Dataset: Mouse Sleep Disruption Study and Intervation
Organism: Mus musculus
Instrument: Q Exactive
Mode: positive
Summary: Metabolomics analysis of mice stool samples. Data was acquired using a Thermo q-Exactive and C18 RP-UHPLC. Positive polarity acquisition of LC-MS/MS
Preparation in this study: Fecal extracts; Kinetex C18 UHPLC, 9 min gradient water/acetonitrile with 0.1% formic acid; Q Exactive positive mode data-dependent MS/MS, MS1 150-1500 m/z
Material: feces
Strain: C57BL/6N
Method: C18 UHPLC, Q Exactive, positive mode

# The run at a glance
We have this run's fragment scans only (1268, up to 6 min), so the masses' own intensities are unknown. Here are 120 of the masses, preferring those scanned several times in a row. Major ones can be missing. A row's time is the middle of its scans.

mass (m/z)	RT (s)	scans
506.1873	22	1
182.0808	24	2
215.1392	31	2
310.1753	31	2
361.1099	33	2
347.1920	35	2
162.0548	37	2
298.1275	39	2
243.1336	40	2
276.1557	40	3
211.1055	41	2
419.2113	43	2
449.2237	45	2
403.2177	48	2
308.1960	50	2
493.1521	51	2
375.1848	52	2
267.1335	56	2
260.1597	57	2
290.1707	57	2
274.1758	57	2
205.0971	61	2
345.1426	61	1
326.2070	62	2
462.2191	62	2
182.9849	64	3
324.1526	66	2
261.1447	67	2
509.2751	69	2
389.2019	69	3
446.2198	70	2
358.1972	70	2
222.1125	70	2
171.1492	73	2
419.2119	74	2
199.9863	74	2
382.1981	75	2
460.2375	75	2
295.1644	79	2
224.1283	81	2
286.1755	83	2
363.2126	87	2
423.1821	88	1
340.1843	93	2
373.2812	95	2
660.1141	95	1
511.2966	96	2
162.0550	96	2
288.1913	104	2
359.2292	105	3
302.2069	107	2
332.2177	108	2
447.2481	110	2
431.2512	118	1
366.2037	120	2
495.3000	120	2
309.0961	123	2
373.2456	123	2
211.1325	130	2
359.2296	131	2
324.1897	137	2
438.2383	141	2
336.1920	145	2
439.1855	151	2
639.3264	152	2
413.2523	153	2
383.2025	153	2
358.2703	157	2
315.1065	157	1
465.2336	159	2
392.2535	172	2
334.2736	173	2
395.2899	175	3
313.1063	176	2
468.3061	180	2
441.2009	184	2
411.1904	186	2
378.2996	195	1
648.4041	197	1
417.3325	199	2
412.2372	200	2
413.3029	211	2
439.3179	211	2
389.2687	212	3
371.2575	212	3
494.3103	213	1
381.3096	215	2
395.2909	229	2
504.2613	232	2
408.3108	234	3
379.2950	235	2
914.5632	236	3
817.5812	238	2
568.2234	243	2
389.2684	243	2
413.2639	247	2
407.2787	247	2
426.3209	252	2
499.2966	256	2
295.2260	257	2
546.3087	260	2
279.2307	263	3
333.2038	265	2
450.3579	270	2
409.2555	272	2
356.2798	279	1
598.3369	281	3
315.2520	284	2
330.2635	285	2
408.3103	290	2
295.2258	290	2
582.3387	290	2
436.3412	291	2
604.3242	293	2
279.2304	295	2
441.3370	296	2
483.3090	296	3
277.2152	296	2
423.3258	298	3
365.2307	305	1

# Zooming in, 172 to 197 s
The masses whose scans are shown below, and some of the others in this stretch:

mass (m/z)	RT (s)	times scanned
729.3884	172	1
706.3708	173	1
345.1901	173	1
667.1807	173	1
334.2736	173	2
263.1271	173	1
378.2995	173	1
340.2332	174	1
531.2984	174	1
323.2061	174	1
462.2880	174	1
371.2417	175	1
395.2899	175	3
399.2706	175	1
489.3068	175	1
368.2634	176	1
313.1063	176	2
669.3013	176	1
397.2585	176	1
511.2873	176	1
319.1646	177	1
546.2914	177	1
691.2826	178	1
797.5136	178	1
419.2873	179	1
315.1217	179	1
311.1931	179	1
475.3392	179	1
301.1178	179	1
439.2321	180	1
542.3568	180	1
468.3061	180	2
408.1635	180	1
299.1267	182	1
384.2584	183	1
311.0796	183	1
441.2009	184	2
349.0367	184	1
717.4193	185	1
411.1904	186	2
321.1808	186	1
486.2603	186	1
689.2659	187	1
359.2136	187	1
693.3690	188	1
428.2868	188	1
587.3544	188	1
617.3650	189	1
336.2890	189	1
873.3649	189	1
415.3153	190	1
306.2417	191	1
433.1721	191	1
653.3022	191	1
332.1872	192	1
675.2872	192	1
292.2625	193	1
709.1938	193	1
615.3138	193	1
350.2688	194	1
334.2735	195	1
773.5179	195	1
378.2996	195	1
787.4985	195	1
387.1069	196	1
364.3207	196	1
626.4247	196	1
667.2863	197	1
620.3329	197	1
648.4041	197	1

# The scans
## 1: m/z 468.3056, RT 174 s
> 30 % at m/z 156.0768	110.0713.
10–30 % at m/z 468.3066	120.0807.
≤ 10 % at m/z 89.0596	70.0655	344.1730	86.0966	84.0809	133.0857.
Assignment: Tentative composition C24H42N3O6+. A better scan would help confirm this. Confidence 0.74.
Annotated peaks:
- 468.3066 precursor
- 156.0768 C6H10N3O2+
- 120.0807 C8H10N+
- 110.0713 C5H8N3+
- 86.0966 C5H12N+
- 84.0809 C5H10N+
- 70.0655 C4H8N+

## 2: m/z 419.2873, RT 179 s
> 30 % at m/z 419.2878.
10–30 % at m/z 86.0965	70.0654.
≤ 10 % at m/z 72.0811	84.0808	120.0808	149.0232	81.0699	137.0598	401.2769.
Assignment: Tentative composition C22H40N2NaO4+. This ion alone may not settle the call. Confidence 0.63.
Annotated peaks:
- 419.2878 precursor
- 401.2769 C22H38N2NaO3+
- 149.0232 C8H5O3+
- 137.0598 C8H9O2+
- 120.0808 C8H10N+
- 86.0965 C5H12N+
- 84.0808 C5H10N+
- 81.0699 C6H9+
- 72.0811 C4H10N+
- 70.0654 C4H8N+

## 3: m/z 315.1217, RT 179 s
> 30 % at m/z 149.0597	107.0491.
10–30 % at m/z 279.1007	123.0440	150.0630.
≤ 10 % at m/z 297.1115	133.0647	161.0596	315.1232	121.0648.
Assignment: Ion C18H19O5+, likely [M+H]+ of C18H18O5; structure open. Confidence 0.99. Class: Furanoid lignans.
Annotated peaks:
- 315.1232 precursor
- 297.1115 C18H17O4+
- 279.1007 C18H15O3+
- 161.0596 C10H9O2+
- 149.0597 C9H9O2+
- 133.0647 C9H9O+
- 123.0440 C7H7O2+
- 107.0491 C7H7O+
Candidates for C18H18O5 [M+H]+, with the chance of each:
- 4-Hydroxyenterolactone, O=C1OCC(Cc2cccc(O)c2)C1Cc1ccc(O)c(O)c1 (0.23)
- 4'-Hydroxyenterolactone, O=C1OCC(Cc2ccc(O)c(O)c2)C1Cc1cccc(O)c1 (0.20)
- 5-Hydroxyenterolactone, O=C1OCC(Cc2cccc(O)c2)C1Cc1cc(O)cc(O)c1 (0.06)
- 2'-Hydroxyenterolactone, O=C1OCC(Cc2cccc(O)c2O)C1Cc1cccc(O)c1 (0.05)
- something else (0.46)

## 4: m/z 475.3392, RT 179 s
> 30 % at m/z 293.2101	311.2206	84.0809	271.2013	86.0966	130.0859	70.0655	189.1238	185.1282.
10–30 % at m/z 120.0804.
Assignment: Tentative composition C24H47N2O7+. Confidence 0.59.
Annotated peaks:
- 311.2206 C18H31O4+
- 271.2013 C14H27N2O3+
- 189.1238 C8H17N2O3+
- 185.1282 C9H17N2O2+
- 130.0859 C6H12NO2+
- 120.0804 C8H10N+
- 86.0966 C5H12N+
- 84.0809 C5H10N+
- 70.0655 C4H8N+

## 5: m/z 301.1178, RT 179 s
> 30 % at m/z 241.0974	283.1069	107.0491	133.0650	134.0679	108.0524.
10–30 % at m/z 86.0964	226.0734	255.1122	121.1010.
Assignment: Composition C16H17N2O4+; not identified further. Confidence 0.98.
Annotated peaks:
- 283.1069 C16H15N2O3+
- 255.1122 C15H15N2O2+
- 241.0974 C14H13N2O2+
- 226.0734 C13H10N2O2+•
- 133.0650 C9H9O+
- 121.1010 C9H13+
- 107.0491 C7H7O+

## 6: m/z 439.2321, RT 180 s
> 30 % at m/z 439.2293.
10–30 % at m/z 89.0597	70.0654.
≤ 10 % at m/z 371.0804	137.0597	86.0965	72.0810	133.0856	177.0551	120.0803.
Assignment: Ion C22H32N4NaO4+, likely [M+Na]+ of C22H32N4O4; structure open. This ion alone may not settle the call. Confidence 0.78.
Annotated peaks:
- 439.2293 precursor
- 177.0551 C10H9O3+
- 137.0597 C8H9O2+
- 120.0803 C8H10N+
- 86.0965 C5H12N+
- 72.0810 C4H10N+
- 70.0654 C4H8N+

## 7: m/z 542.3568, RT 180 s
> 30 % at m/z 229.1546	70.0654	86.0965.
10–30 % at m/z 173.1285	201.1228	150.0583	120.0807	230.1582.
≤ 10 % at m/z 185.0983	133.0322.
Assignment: Ion C26H48N5O7+, likely [M+H]+ of C26H47N5O7; structure open. Confidence 0.94. Class: Polypeptides.
Annotated peaks:
- 229.1546 C11H21N2O3+
- 201.1228 C9H17N2O3+
- 173.1285 C8H17N2O2+
- 120.0807 C8H10N+
- 86.0965 C5H12N+
- 70.0654 C4H8N+

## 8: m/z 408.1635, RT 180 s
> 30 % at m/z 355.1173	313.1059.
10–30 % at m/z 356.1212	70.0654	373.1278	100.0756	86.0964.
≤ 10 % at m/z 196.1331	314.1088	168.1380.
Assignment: Composition C20H26NO8+; not identified further. Confidence 0.92.
Annotated peaks:
- 373.1278 C20H21O7+
- 355.1173 C20H19O6+
- 313.1059 C18H17O5+
- 196.1331 C11H18NO2+
- 168.1380 C10H18NO+

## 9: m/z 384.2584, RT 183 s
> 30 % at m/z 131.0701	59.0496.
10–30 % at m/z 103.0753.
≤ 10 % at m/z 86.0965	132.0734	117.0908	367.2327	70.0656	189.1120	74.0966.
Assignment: Ion C17H38NO8+, likely [M+NH4]+ of C17H34O8; structure open. Confidence 0.98.
Annotated peaks:
- 367.2327 C17H35O8+
- 189.1120 C9H17O4+
- 131.0701 C6H11O3+
- 117.0908 C6H13O2+
- 103.0753 C5H11O2+
- 59.0496 C3H7O+

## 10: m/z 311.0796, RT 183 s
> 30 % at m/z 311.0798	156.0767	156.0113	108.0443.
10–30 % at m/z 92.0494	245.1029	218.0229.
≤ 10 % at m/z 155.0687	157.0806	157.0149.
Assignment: Level 2: Sulfadimethoxine | C12H14N4O4S | [M+H]+ | COc1cc(NS(=O)(=O)c2ccc(N)cc2)nc(OC)n1 Alternative with the same formula: Sulfadoxine (COc1ncnc(NS(=O)(=O)c2ccc(N)cc2)c1OC). (Benzenoids > Benzene and substituted derivatives).
Annotated peaks:
- 311.0798 precursor
- 245.1029 C12H13N4O2+
- 218.0229 C6H8N3O4S+
- 156.0767 C6H10N3O2+
- 156.0113 C6H6NO2S+
- 108.0443 C6H6NO+
- 92.0494 C6H6N+

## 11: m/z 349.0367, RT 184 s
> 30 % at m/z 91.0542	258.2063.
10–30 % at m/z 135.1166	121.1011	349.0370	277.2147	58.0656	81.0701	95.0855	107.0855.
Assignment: Comes out with scan 10, and together they fit one molecule, C12H14N4O4S, as [M+H]+ there and [M+K]+ here. From this scan alone: Small ions: 135.1166 C10H15+, 121.1011 C9H13+, 107.0855 C8H11+, 95.0855 C7H11+, 91.0542 C7H7+, 81.0701 C6H9+, 58.0656 C3H8N+.

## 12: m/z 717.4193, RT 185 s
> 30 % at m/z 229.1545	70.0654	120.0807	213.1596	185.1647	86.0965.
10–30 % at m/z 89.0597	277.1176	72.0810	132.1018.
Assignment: Ion C36H57N6O9+, likely [M+H]+ of C36H56N6O9; structure open. Confidence 0.98. Class: Polypeptides.
Annotated peaks:
- 277.1176 C14H17N2O4+
- 229.1545 C11H21N2O3+
- 213.1596 C11H21N2O2+
- 185.1647 C10H21N2O+
- 132.1018 C6H14NO2+
- 120.0807 C8H10N+
- 86.0965 C5H12N+
- 72.0810 C4H10N+
- 70.0654 C4H8N+

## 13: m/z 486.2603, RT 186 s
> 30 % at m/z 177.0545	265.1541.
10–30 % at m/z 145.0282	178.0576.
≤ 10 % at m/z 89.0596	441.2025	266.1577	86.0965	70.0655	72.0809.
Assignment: Tentative composition C26H36N3O6+. This ion alone may not settle the call. Confidence 0.53.
Annotated peaks:
- 441.2025 C24H29N2O6+
- 265.1541 C14H21N2O3+
- 177.0545 C10H9O3+
- 145.0282 C9H5O2+
- 86.0965 C5H12N+
- 72.0809 C4H10N+
- 70.0655 C4H8N+

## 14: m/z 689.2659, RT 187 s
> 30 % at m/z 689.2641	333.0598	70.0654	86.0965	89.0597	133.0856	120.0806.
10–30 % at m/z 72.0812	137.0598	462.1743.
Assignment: Tentative composition C35H42N2NaO11+. This ion alone may not settle the call. Confidence 0.67.
Annotated peaks:
- 689.2641 precursor
- 333.0598 C16H13O8+
- 137.0598 C8H9O2+
- 133.0856 C6H13O3+
- 120.0806 C8H10N+
- 89.0597 C4H9O2+
- 86.0965 C5H12N+
- 72.0812 C4H10N+
- 70.0654 C4H8N+

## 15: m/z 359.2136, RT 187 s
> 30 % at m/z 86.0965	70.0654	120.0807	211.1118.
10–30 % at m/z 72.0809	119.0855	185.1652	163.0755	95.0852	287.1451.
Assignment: Small ions: 120.0807 C8H10N+, 119.0855 C9H11+, 95.0852 C7H11+, 86.0965 C5H12N+, 72.0809 C4H10N+, 70.0654 C4H8N+.

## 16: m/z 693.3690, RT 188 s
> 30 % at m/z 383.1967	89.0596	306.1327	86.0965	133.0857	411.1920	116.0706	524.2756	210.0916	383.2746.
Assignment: Small ions: 116.0706 C5H10NO2+, 89.0596 C4H9O2+, 86.0965 C5H12N+.

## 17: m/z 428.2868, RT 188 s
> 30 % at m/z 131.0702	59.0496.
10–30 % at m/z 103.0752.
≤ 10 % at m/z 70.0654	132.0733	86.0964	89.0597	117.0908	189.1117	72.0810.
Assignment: Ion C19H42NO9+, likely [M+NH4]+ of C19H38O9; structure open. Confidence 0.86.
Annotated peaks:
- 189.1117 C9H17O4+
- 131.0702 C6H11O3+
- 117.0908 C6H13O2+
- 103.0752 C5H11O2+
- 89.0597 C4H9O2+
- 59.0496 C3H7O+

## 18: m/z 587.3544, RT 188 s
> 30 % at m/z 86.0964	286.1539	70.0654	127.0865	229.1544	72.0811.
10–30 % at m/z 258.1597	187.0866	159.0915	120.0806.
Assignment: Tentative composition C30H47N6O6+. This ion alone may not settle the call. Confidence 0.83.
Annotated peaks:
- 286.1539 C16H20N3O2+
- 258.1597 C15H20N3O+
- 229.1544 C11H21N2O3+
- 187.0866 C11H11N2O+
- 159.0915 C10H11N2+
- 127.0865 C6H11N2O+
- 120.0806 C8H10N+
- 86.0964 C5H12N+
- 72.0811 C4H10N+
- 70.0654 C4H8N+

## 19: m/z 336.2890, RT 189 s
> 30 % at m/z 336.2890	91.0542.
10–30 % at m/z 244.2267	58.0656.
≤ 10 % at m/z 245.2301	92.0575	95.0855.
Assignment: Ion C21H38NO2+, likely [M]+ of C21H38NO2; structure open. Confidence 0.92. Class: Benzene and substituted derivatives.
Annotated peaks:
- 336.2890 precursor
- 244.2267 C14H30NO2+
- 91.0542 C7H7+
- 58.0656 C3H8N+
Candidates for C21H38NO2 [M]+, with the chance of each:
- C[N+](C)(CCCCCCCCCCC(O)CO)Cc1ccccc1 (in silico) (0.18)
- something else (0.82)

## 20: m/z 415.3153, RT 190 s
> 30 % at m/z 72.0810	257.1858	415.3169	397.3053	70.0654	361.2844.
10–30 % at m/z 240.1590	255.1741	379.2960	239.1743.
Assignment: Composition C22H43N2O5+; not identified further. Confidence 0.92.
Annotated peaks:
- 415.3169 precursor
- 397.3053 C22H41N2O4+
- 379.2960 C22H39N2O3+
- 361.2844 C22H37N2O2+
- 257.1858 C13H25N2O3+
- 240.1590 C13H22NO3+
- 239.1743 C13H23N2O2+
- 72.0810 C4H10N+
- 70.0654 C4H8N+

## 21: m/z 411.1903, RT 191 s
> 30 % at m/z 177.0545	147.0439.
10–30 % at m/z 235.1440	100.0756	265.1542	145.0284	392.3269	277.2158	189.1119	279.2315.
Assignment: Tentatively COc1cc(C=CC(=O)NCCCCNC(=O)C=Cc2ccc(O)cc2)ccc1O (C23H26N2O5, [M+H]+). Confidence 0.69. Class: Cinnamic acids and derivatives.
Annotated peaks:
- 265.1542 C14H21N2O3+
- 235.1440 C13H19N2O2+
- 189.1119 C9H17O4+
- 177.0545 C10H9O3+
- 147.0439 C9H7O2+
- 145.0284 C9H5O2+
- 100.0756 C5H10NO+
Candidates for C23H26N2O5 [M+H]+, with the chance of each:
- COc1cc(C=CC(=O)NCCCCNC(=O)C=Cc2ccc(O)cc2)ccc1O (0.69)
- Coumaroyl feruloylputrescine, COc1cc(C=CC(=O)N(CCCCN)C(=O)C=Cc2ccc(O)cc2)ccc1O (0.04)
- something else (0.27)

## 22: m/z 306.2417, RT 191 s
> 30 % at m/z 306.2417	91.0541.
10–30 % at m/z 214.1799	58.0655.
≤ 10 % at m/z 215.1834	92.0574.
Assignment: Ion C19H32NO2+, likely [M]+ of C19H32NO2; structure open. Confidence 0.98. Class: Benzene and substituted derivatives.
Annotated peaks:
- 306.2417 precursor
- 214.1799 C12H24NO2+
- 91.0541 C7H7+
- 58.0655 C3H8N+
Candidates for C19H32NO2 [M]+, with the chance of each:
- C[N+](C)(CCCCCCCCCC(=O)O)Cc1ccccc1 (in silico) (0.21)
- something else (0.79)

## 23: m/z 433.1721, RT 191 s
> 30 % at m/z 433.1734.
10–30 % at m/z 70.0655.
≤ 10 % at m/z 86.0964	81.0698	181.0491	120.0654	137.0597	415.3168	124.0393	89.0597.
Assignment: Tentatively COc1cc(C=CC(=O)NCCCCNC(=O)C=Cc2ccc(O)cc2)ccc1O (C23H26N2O5, [M+Na]+). Confidence 0.66. Class: Cinnamic acids and derivatives. This ion alone may not settle the call.
Annotated peaks:
- 433.1734 precursor
- 181.0491 C9H9O4+
- 137.0597 C8H9O2+
- 124.0393 C6H6NO2+
- 120.0654 C4H10NO3+
- 86.0964 C5H12N+
- 81.0698 C6H9+
- 70.0655 C4H8N+

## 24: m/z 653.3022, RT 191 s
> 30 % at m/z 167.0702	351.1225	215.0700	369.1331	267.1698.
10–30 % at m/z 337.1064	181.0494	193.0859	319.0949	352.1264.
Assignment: No annotation.

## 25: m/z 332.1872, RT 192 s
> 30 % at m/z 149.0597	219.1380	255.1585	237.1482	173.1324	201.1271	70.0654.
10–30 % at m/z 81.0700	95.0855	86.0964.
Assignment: Composition C16H30NO4S+; not identified further. Confidence 0.90.
Annotated peaks:
- 255.1585 C14H23O4+
- 237.1482 C14H21O3+
- 219.1380 C14H19O2+
- 201.1271 C14H17O+
- 173.1324 C13H17+
- 149.0597 C9H9O2+
- 95.0855 C7H11+
- 81.0700 C6H9+

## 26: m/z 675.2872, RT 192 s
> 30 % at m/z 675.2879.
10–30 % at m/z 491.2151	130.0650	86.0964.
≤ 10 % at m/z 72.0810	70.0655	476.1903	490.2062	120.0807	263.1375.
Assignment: Small ions: 130.0650 C9H8N+, 120.0807 C8H10N+, 86.0964 C5H12N+, 72.0810 C4H10N+, 70.0655 C4H8N+.

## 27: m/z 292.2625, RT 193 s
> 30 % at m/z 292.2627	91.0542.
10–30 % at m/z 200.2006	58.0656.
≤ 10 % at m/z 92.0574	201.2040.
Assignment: Ion C19H34NO+, likely [M]+ of C19H34NO; structure open. Confidence 0.97. Class: Benzene and substituted derivatives.
Annotated peaks:
- 292.2627 precursor
- 200.2006 C12H26NO+
- 91.0542 C7H7+
- 58.0656 C3H8N+
Candidates for C19H34NO [M]+, with the chance of each:
- C[N+](C)(CCCCCCCCCCO)Cc1ccccc1 (in silico) (0.22)
- something else (0.78)

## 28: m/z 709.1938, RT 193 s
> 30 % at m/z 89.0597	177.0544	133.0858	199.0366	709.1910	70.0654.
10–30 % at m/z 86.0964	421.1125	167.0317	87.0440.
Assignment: Small ions: 89.0597 C4H9O2+, 87.0440 C4H7O2+, 86.0964 C5H12N+, 70.0654 C4H8N+.

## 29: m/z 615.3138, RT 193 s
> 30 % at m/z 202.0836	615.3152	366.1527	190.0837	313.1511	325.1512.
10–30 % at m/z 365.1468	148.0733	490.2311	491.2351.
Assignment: Tentatively Urobilinogen, CCC1=C(C)C(Cc2[nH]c(Cc3[nH]c(CC4NC(=O)C(C)=C4CC)c(C)c3CCC(=O)O)c(CCC(=O)O)c2C)NC1=O (C33H44N4O6, [M+Na]+). Confidence 0.64. Class: Tetrapyrroles and derivatives.
Annotated peaks:
- 615.3152 precursor
- 491.2351 C32H31N2O3+
- 202.0836 C10H13NNaO2+
- 190.0837 C9H13NNaO2+
- 148.0733 C7H11NNaO+
Candidates for C33H44N4O6 [M+Na]+, with the chance of each:
- Urobilinogen, CCC1=C(C)C(Cc2[nH]c(Cc3[nH]c(CC4NC(=O)C(C)=C4CC)c(C)c3CCC(=O)O)c(CCC(=O)O)c2C)NC1=O (0.64)
- CCC1=C(C)C(Cc2[nH]c(Cc3[nH]c(CC4NC(=O)C(CC)=C4C)c(C)c3CCC(=O)O)c(CCC(=O)O)c2C)NC1=O (0.04)
- something else (0.32)

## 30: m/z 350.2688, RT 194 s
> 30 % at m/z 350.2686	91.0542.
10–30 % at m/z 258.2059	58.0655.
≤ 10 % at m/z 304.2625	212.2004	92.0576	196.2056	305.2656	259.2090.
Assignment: Ion C21H36NO3+, likely [M]+ of C21H36NO3; structure open. Confidence 0.77.
Annotated peaks:
- 350.2686 precursor
- 304.2625 C20H34NO+
- 258.2059 C14H28NO3+
- 212.2004 C13H26NO+
- 196.2056 C13H26N+
- 91.0542 C7H7+
- 58.0655 C3H8N+
Candidates for C21H36NO3 [M]+, with the chance of each:
- C[N+](C)(CCCCCCCCCCC(O)C(=O)O)Cc1ccccc1 (in silico) (0.15)
- something else (0.85)

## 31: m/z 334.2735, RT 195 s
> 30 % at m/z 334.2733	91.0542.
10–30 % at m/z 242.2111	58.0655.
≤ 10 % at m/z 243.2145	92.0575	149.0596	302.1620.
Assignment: Ion C21H36NO2+, likely [M]+ of C21H36NO2; structure open. Confidence 0.98. Class: Benzene and substituted derivatives.
Annotated peaks:
- 334.2733 precursor
- 242.2111 C14H28NO2+
- 149.0596 C9H9O2+
- 91.0542 C7H7+
- 58.0655 C3H8N+
Candidates for C21H36NO2 [M]+, with the chance of each:
- C[N+](C)(CCCCCCCCCCCC(=O)O)Cc1ccccc1 (in silico) (0.20)
- something else (0.80)

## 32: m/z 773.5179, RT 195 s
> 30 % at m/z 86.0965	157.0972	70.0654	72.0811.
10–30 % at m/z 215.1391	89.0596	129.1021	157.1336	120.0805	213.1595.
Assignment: Small ions: 157.1336 C8H17N2O+, 157.0972 C7H13N2O2+, 120.0805 C8H10N+, 89.0596 C4H9O2+, 86.0965 C5H12N+, 72.0811 C4H10N+, 70.0654 C4H8N+.

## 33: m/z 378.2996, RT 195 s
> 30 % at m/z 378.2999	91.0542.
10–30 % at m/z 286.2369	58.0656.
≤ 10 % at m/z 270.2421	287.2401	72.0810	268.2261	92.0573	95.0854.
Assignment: Composition C23H40NO3+; not identified further. Confidence 1.00.
Annotated peaks:
- 378.2999 precursor
- 286.2369 C16H32NO3+
- 270.2421 C16H32NO2+
- 268.2261 C16H30NO2+
- 95.0854 C7H11+
- 91.0542 C7H7+
- 72.0810 C4H10N+
- 58.0656 C3H8N+

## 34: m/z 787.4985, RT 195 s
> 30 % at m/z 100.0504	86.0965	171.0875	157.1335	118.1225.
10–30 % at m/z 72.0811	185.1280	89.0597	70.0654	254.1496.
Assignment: Small ions: 118.1225 C6H16NO+, 100.0504 C3H6N3O+, 89.0597 C4H9O2+, 86.0965 C5H12N+, 72.0811 C4H10N+, 70.0654 C4H8N+.

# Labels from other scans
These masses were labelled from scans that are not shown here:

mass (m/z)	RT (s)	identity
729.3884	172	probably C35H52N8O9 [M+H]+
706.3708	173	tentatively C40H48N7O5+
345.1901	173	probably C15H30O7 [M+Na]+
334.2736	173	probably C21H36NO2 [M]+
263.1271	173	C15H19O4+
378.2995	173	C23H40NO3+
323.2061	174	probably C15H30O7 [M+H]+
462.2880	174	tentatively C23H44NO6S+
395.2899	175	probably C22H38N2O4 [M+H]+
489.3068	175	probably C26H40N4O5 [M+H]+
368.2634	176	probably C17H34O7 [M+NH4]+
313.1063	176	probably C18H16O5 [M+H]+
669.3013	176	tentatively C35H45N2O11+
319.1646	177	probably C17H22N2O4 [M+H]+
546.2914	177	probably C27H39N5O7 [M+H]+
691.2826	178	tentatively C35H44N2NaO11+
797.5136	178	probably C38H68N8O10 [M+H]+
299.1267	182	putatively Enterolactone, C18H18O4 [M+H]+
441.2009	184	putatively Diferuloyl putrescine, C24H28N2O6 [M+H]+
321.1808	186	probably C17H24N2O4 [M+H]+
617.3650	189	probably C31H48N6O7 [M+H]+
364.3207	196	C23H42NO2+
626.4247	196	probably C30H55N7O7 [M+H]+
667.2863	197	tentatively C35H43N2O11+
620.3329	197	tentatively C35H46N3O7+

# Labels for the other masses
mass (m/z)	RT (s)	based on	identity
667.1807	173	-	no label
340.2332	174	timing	probably [M+NH4]+ of the molecule that gives 323.2061 (C15H30O7)
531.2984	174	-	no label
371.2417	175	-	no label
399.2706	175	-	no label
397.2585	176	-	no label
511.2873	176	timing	probably [M+Na]+ of the molecule that gives 489.3068 (C26H40N4O5)
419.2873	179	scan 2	tentatively C22H40N2NaO4+
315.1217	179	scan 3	probably C18H18O5 [M+H]+
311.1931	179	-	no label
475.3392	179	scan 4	tentatively C24H47N2O7+
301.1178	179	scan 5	C16H17N2O4+
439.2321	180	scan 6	probably C22H32N4O4 [M+Na]+
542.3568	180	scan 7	probably C26H47N5O7 [M+H]+
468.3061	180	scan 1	tentatively C24H42N3O6+
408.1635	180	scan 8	C20H26NO8+
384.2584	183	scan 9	probably C17H34O8 [M+NH4]+
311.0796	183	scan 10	putatively Sulfadimethoxine or an isomer, C12H14N4O4S [M+H]+, often an added standard
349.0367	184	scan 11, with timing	probably [M+K]+ of the molecule that gives 311.0796 (putatively Sulfadimethoxine or an isomer), often an added standard
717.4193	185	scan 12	probably C36H56N6O9 [M+H]+
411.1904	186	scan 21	tentatively COc1cc(C=CC(=O)NCCCCNC(=O)C=Cc2ccc(O)cc2)ccc1O, C23H26N2O5 [M+H]+
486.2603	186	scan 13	tentatively C26H36N3O6+
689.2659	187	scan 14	tentatively C35H42N2NaO11+
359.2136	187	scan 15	no label
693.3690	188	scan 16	no label
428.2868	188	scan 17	probably C19H38O9 [M+NH4]+
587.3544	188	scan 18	tentatively C30H47N6O6+
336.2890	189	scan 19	probably C21H38NO2 [M]+
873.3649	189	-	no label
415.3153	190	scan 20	C22H43N2O5+
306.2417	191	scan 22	probably C19H32NO2 [M]+
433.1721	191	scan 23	tentatively COc1cc(C=CC(=O)NCCCCNC(=O)C=Cc2ccc(O)cc2)ccc1O, C23H26N2O5 [M+Na]+
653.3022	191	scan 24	no label
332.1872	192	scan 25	C16H30NO4S+
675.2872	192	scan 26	no label
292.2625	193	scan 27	probably C19H34NO [M]+
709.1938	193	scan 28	no label
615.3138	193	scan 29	tentatively Urobilinogen, C33H44N4O6 [M+Na]+
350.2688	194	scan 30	probably C21H36NO3 [M]+
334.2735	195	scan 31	probably C21H36NO2 [M]+
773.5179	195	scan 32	no label
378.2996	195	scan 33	C23H40NO3+
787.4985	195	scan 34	no label
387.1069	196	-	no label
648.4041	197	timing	probably [M+Na]+ of the molecule that gives 626.4247 (C30H55N7O7)

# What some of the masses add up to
- At 174 s, 2 masses probably come from one molecule, C15H30O7: 323.2061 [M+H]+ and 340.2332 [M+NH4]+.
- At 175 s, 2 masses probably come from one molecule, C26H40N4O5: 489.3068 [M+H]+ and 511.2873 [M+Na]+.
- At 183 s, 2 masses probably come from one molecule, putatively Sulfadimethoxine or an isomer (C12H14N4O4S), often an added standard: 311.0796 [M+H]+ and 349.0367 [M+K]+.
- At 196 s, 2 masses probably come from one molecule, C30H55N7O7: 626.4247 [M+H]+ and 648.4041 [M+Na]+.